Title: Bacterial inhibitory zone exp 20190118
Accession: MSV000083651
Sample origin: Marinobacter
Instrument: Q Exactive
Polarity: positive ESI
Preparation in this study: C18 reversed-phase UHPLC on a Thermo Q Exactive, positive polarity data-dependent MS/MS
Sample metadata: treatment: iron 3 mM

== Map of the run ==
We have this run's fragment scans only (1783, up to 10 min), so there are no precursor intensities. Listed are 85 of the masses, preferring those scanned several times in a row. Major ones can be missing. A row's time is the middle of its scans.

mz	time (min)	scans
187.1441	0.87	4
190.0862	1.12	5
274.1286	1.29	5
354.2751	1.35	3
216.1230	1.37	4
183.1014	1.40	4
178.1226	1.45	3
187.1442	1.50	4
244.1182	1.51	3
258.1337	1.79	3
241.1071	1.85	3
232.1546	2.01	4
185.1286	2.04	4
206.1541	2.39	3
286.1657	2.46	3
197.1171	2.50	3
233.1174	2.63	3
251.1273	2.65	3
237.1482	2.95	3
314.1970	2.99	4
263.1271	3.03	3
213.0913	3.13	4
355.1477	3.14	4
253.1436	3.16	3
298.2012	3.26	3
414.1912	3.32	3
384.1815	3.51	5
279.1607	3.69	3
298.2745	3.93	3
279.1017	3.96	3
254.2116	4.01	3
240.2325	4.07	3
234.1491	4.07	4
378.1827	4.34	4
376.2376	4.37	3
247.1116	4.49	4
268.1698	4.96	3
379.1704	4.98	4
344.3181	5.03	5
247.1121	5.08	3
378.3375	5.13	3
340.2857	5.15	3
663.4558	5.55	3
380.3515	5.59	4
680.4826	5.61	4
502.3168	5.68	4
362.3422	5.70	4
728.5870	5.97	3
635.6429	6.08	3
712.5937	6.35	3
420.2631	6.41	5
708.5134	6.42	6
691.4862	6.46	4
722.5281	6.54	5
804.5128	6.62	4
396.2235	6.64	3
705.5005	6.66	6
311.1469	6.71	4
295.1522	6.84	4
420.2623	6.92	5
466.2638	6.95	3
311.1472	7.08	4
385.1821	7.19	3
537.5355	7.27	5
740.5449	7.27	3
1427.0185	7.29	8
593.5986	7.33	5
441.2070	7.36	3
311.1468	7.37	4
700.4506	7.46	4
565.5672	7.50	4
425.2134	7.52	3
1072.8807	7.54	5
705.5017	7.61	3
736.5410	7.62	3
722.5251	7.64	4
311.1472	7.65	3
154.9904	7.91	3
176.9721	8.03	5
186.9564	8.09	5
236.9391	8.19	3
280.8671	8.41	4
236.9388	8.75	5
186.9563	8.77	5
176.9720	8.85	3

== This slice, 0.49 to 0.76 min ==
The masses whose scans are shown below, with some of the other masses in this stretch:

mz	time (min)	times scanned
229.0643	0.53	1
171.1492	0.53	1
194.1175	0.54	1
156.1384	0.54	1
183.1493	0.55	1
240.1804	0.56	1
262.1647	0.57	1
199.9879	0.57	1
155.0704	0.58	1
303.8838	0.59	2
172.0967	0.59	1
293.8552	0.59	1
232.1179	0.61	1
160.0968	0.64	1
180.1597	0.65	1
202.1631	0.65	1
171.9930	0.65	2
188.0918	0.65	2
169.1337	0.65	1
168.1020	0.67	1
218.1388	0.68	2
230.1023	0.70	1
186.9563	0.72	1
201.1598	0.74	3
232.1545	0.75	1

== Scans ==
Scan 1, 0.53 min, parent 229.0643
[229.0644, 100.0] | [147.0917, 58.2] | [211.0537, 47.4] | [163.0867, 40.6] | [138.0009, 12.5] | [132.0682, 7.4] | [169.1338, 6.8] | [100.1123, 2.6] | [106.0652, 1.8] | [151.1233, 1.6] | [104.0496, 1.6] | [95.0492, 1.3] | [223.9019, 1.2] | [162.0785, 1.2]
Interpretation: Likely formula C9H12N2O3S ([M+H]+, ion C9H13N2O3S+). Estimated probability 0.88.
Peak assignments: 229.0644 C9H13N2O3S+ precursor; 211.0537 C9H11N2O2S+ loss of H2O; 163.0867 C9H11N2O+ loss of H2O2S; 147.0917 C9H11N2+ loss of H2O3S; 138.0009 C6H4NOS+ loss of C3H9NO2; 132.0682 C8H8N2+•

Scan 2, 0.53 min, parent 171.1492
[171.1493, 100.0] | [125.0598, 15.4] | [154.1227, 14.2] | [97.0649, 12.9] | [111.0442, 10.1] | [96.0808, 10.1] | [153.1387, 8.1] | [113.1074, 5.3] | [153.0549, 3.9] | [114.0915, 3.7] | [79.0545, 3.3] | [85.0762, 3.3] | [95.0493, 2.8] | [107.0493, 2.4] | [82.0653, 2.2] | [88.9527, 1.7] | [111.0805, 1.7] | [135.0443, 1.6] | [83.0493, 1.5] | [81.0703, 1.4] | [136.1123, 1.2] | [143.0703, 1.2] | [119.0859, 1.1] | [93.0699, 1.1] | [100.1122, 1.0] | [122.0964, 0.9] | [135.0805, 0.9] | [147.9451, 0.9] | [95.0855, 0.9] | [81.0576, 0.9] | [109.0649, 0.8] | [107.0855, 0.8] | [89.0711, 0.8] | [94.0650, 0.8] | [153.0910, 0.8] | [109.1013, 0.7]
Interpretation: Likely formula C9H18N2O ([M+H]+, ion C9H19N2O+). Estimated probability 0.87.
Peak assignments: 171.1493 C9H19N2O+ precursor; 154.1227 C9H16NO+ loss of NH3; 153.1387 C9H17N2+ loss of H2O; 136.1123 C9H14N+ loss of H2O + NH3; 122.0964 C8H12N+; 114.0915 C6H12NO+ loss of C3H7N; 113.1074 C6H13N2+ loss of C3H6O; 111.0805 C7H11O+ loss of C2H8N2; 109.1013 C8H13+ loss of CH6N2O; 107.0855 C8H11+; 100.1122 C6H14N+ loss of C3H5NO; 97.0649 C6H9O+ loss of C3H10N2; 96.0808 C6H10N+ loss of C3H9NO; 95.0855 C7H11+ loss of C2H8N2O; 94.0650 C6H8N+; 93.0699 C7H9+; 89.0711 C3H9N2O+ loss of C6H10; 85.0762 C4H9N2+ loss of C5H10O; 83.0493 C5H7O+ loss of C4H12N2; 82.0653 C5H8N+ loss of C4H11NO; 81.0703 C6H9+ loss of C3H10N2O; 79.0545 C6H7+

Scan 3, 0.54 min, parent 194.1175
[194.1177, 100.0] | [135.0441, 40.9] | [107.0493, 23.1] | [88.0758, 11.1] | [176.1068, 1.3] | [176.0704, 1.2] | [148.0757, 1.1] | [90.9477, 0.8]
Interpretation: Likely formula C11H15NO2 ([M+H]+, ion C11H16NO2+). Estimated probability 0.73.
Peak assignments: 194.1177 C11H16NO2+ precursor; 135.0441 C8H7O2+ loss of C3H9N; 107.0493 C7H7O+ loss of C4H9NO; 88.0758 C4H10NO+ loss of C7H6O
Candidates for C11H15NO2 [M+H]+, with the chance of each: 3-(4-hydroxyphenyl)-N,N-dimethylpropanamide, CN(C)C(=O)CCc1ccc(O)cc1: 0.11; 2-phenyl-2-(propylamino)acetic acid, CCCNC(C(=O)O)c1ccccc1: 0.04; not listed: 0.85

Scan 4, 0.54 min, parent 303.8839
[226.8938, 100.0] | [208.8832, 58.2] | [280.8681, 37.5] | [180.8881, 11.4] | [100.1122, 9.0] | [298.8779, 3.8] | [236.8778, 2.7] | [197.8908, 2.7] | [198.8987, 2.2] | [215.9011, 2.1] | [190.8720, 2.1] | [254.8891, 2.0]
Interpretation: Reads as inorganic or metal-containing ion. Estimated probability 0.80.

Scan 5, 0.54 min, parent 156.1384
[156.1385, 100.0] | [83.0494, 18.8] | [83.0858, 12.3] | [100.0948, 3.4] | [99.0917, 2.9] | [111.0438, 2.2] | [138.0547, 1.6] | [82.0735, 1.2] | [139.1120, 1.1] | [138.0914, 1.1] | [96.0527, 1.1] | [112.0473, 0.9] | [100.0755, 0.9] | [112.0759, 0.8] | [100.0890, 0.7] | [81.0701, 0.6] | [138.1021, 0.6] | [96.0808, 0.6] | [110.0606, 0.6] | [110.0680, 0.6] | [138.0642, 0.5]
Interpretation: The ion is C9H18NO+. May be an in-source fragment. Estimated probability 0.99.
Peak assignments: 156.1385 C9H18NO+ precursor; 139.1120 C9H15O+ loss of NH3; 112.0759 C6H10NO+ loss of C3H8; 100.0755 C5H10NO+ loss of C4H8; 83.0858 C6H11+ loss of C3H7NO; 83.0494 C5H7O+ loss of C4H11N

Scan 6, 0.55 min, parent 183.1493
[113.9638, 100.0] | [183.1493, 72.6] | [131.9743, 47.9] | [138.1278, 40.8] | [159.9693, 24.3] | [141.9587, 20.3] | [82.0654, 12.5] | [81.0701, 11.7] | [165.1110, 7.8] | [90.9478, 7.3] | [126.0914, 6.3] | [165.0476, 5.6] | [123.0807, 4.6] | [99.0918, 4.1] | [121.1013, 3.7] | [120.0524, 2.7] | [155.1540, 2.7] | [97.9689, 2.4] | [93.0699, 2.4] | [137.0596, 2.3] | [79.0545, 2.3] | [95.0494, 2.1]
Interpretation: The ion is C10H19N2O+. Another ion of the same compound would help confirm this. Much of the strong signal is not assigned to this ion.

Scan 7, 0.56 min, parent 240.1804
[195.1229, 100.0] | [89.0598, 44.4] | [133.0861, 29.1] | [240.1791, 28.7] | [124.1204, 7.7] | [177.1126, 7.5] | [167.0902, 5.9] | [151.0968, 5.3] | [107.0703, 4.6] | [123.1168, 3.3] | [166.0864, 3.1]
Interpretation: Likely 3,6,9,12-Tetraoxatetradecan-1-ol, CCOCCOCCOCCOCCO (C10H22O5, [M+NH4]+). Estimated probability 0.72. Class: Organooxygen compounds.
Peak assignments: 240.1791 C10H26NO5+ precursor; 195.1229 C8H19O5+ loss of C2H7N; 177.1126 C8H17O4+; 167.0902 C6H15O5+ loss of C4H11N; 151.0968 C6H15O4+ (*OCCOCCOCCO); 107.0703 C4H11O3+ (*OCCOCCO); 89.0598 C4H9O2+
Candidates for C10H22O5 [M+NH4]+, with the chance of each: 3,6,9,12-Tetraoxatetradecan-1-ol, CCOCCOCCOCCOCCO: 0.72; not listed: 0.28

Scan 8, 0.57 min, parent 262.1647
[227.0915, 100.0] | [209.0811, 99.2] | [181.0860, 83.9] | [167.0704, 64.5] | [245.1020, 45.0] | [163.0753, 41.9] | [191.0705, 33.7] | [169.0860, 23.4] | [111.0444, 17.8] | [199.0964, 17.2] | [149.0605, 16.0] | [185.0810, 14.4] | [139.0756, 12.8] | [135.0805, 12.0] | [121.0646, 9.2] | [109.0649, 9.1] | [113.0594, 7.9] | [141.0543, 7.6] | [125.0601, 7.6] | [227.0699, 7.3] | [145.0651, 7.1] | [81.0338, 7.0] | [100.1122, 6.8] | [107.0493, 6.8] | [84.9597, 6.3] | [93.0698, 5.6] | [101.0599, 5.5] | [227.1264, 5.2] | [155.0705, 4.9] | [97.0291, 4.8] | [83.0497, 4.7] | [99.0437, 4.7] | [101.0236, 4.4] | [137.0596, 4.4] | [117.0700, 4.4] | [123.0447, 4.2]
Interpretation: The ion is C10H25NNaO5+. Another ion of the same compound would help confirm this. Much of the strong signal is not assigned to this ion.

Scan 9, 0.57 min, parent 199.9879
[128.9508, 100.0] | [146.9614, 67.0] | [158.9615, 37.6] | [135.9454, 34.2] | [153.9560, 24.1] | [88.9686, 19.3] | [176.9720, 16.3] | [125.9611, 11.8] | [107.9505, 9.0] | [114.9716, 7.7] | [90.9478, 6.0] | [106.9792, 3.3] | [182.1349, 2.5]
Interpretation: Reads as inorganic or metal-containing ion. Estimated probability 0.80.

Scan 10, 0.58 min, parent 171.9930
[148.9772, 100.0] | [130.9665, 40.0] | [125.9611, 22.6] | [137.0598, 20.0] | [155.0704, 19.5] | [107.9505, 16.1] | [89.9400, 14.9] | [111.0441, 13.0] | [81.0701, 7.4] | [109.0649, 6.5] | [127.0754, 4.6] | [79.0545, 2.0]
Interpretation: Reads as inorganic or metal-containing ion. Estimated probability 0.80.

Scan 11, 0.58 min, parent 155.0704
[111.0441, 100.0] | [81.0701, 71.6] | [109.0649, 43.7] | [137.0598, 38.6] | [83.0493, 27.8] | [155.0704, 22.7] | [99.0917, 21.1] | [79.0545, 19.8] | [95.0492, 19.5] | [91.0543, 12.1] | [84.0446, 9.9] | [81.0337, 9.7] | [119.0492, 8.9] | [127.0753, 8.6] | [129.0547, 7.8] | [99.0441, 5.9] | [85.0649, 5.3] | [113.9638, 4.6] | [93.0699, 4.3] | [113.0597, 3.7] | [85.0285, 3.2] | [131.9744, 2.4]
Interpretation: The ion is C8H11O3+. Estimated probability 0.99.
Peak assignments: 155.0704 C8H11O3+ precursor; 137.0598 C8H9O2+ loss of H2O; 129.0547 C6H9O3+ loss of C2H2; 127.0753 C7H11O2+ loss of CO; 119.0492 C8H7O+ loss of 2 H2O; 111.0441 C6H7O2+ loss of C2H4O; 109.0649 C7H9O+ loss of CH2O2; 99.0441 C5H7O2+ loss of C3H4O; 95.0492 C6H7O+ loss of C2H4O2; 93.0699 C7H9+ loss of CH2O3; 91.0543 C7H7+ loss of CH2O2 + H2O; 85.0649 C5H9O+ loss of C3H2O2; 83.0493 C5H7O+ loss of C3H4O2; 81.0701 C6H9+ loss of C2H2O3; 81.0337 C5H5O+ loss of C3H6O2; 79.0545 C6H7+ loss of C2H4O3

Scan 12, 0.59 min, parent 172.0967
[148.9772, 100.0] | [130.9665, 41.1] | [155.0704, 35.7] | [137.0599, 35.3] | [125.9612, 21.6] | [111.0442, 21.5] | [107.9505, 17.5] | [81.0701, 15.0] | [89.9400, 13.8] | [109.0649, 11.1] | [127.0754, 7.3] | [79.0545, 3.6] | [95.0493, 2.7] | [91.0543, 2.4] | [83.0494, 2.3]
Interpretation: The ion is C8H14NO3+. Much of the strong signal is not assigned to this ion.

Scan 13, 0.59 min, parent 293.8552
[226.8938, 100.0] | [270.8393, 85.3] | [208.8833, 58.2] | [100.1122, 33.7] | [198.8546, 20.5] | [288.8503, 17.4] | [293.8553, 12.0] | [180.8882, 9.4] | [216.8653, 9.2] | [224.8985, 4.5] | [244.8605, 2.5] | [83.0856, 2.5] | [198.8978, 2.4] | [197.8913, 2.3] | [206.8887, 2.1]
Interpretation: Reads as inorganic or metal-containing ion. Estimated probability 0.80.

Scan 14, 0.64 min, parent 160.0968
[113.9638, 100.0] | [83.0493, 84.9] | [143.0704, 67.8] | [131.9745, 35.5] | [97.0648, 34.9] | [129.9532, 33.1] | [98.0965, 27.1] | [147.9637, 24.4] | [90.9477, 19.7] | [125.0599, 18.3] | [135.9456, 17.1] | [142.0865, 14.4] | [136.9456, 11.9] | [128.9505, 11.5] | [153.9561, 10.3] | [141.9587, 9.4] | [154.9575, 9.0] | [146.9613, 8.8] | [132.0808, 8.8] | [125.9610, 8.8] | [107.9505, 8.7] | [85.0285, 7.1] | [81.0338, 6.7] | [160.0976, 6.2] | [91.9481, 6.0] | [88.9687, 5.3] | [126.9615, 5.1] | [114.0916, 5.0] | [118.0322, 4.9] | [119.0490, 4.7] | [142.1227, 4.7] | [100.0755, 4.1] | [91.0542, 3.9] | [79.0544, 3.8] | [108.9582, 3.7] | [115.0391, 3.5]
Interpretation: Tentative composition C7H14NO3+. The call may need more than this one scan.

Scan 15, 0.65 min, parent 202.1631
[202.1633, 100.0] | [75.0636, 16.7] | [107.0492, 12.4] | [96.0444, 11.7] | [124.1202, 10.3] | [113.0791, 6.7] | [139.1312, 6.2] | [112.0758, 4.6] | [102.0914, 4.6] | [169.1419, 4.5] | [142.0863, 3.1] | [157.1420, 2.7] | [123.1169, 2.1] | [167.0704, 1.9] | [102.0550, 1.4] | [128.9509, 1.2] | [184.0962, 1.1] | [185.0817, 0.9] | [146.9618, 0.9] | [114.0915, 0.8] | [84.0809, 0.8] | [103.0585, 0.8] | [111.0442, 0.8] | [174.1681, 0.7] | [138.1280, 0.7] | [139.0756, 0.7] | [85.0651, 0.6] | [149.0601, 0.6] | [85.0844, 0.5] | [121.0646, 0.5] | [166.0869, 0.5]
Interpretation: The ion is C10H21N2O2+. What was isolated is the M+1 isotope of that ion.

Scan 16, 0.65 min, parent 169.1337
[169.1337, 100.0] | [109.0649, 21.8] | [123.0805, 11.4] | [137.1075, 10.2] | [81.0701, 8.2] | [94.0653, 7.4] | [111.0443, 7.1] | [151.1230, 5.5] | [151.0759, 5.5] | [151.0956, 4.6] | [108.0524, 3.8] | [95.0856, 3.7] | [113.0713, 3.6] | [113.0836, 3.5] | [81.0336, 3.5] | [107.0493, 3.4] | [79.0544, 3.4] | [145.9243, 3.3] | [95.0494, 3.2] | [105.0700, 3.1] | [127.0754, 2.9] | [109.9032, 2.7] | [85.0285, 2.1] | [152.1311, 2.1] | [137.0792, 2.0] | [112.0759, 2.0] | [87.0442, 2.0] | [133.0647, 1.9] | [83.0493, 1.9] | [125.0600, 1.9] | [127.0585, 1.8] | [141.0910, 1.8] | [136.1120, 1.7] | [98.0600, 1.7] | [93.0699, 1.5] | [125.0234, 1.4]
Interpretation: Likely formula C9H16N2O ([M+H]+, ion C9H17N2O+). Estimated probability 0.85.
Peak assignments: 169.1337 C9H17N2O+ precursor; 151.1230 C9H15N2+ loss of H2O; 137.1075 C8H13N2+ loss of CH4O; 113.0713 C5H9N2O+ loss of C4H8; 112.0759 C6H10NO+ loss of C3H7N; 109.0649 C7H9O+ loss of C2H8N2; 105.0700 C8H9+; 98.0600 C5H8NO+ loss of C4H9N; 95.0856 C7H11+ loss of C2H6N2O; 95.0494 C6H7O+ loss of C3H10N2; 94.0653 C6H8N+ loss of C3H9NO; 93.0699 C7H9+ loss of C2H8N2O; 83.0493 C5H7O+ loss of C4H10N2; 81.0701 C6H9+ loss of C3H8N2O; 81.0336 C5H5O+ loss of C4H12N2; 79.0544 C6H7+ loss of C3H10N2O

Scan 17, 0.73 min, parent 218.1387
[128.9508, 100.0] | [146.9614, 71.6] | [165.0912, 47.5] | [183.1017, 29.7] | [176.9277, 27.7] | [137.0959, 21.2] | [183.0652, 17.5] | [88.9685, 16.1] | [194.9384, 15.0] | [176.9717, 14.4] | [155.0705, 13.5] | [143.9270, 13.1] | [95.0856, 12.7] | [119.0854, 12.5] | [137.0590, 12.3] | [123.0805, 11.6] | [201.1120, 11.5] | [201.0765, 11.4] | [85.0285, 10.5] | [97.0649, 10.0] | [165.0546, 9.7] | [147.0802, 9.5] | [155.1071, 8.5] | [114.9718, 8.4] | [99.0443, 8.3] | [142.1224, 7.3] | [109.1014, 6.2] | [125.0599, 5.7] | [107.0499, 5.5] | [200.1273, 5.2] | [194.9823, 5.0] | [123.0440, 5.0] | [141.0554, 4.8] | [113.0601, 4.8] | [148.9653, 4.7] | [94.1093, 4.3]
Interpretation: Likely formula C10H16O4 ([M+NH4]+, ion C10H20NO4+). Much of the strong signal is not assigned to this ion.

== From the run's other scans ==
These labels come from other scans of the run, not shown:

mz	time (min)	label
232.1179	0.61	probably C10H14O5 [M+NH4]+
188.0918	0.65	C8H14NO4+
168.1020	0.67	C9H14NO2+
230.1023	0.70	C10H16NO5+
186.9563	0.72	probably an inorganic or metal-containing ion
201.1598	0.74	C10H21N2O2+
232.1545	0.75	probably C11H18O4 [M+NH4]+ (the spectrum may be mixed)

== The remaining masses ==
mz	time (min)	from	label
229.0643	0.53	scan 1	probably C9H12N2O3S [M+H]+
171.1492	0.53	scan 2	probably C9H18N2O [M+H]+
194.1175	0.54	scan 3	probably C11H15NO2 [M+H]+
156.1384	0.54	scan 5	C9H18NO+
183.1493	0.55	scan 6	probably C10H19N2O+ (the spectrum may be mixed)
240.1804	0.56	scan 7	likely 3,6,9,12-Tetraoxatetradecan-1-ol, C10H22O5 [M+NH4]+, usually a lab contaminant
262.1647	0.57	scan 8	probably C10H25NNaO5+ (the spectrum may be mixed)
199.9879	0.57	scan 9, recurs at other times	probably an inorganic or metal-containing ion (perhaps background, or a peak's tail)
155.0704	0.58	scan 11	C8H11O3+
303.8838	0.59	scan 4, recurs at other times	probably an inorganic or metal-containing ion (perhaps background, or a peak's tail)
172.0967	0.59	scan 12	probably C8H14NO3+ (the spectrum may be mixed)
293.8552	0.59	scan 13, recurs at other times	probably an inorganic or metal-containing ion (perhaps background, or a peak's tail)
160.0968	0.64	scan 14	tentatively C7H14NO3+
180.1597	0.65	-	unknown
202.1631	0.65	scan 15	perhaps an isotope peak of C10H21N2O2+
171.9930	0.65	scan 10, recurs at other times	probably an inorganic or metal-containing ion (perhaps background, or a peak's tail)
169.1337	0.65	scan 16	probably C9H16N2O [M+H]+
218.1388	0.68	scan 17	probably C10H16O4 [M+NH4]+ (the spectrum may be mixed)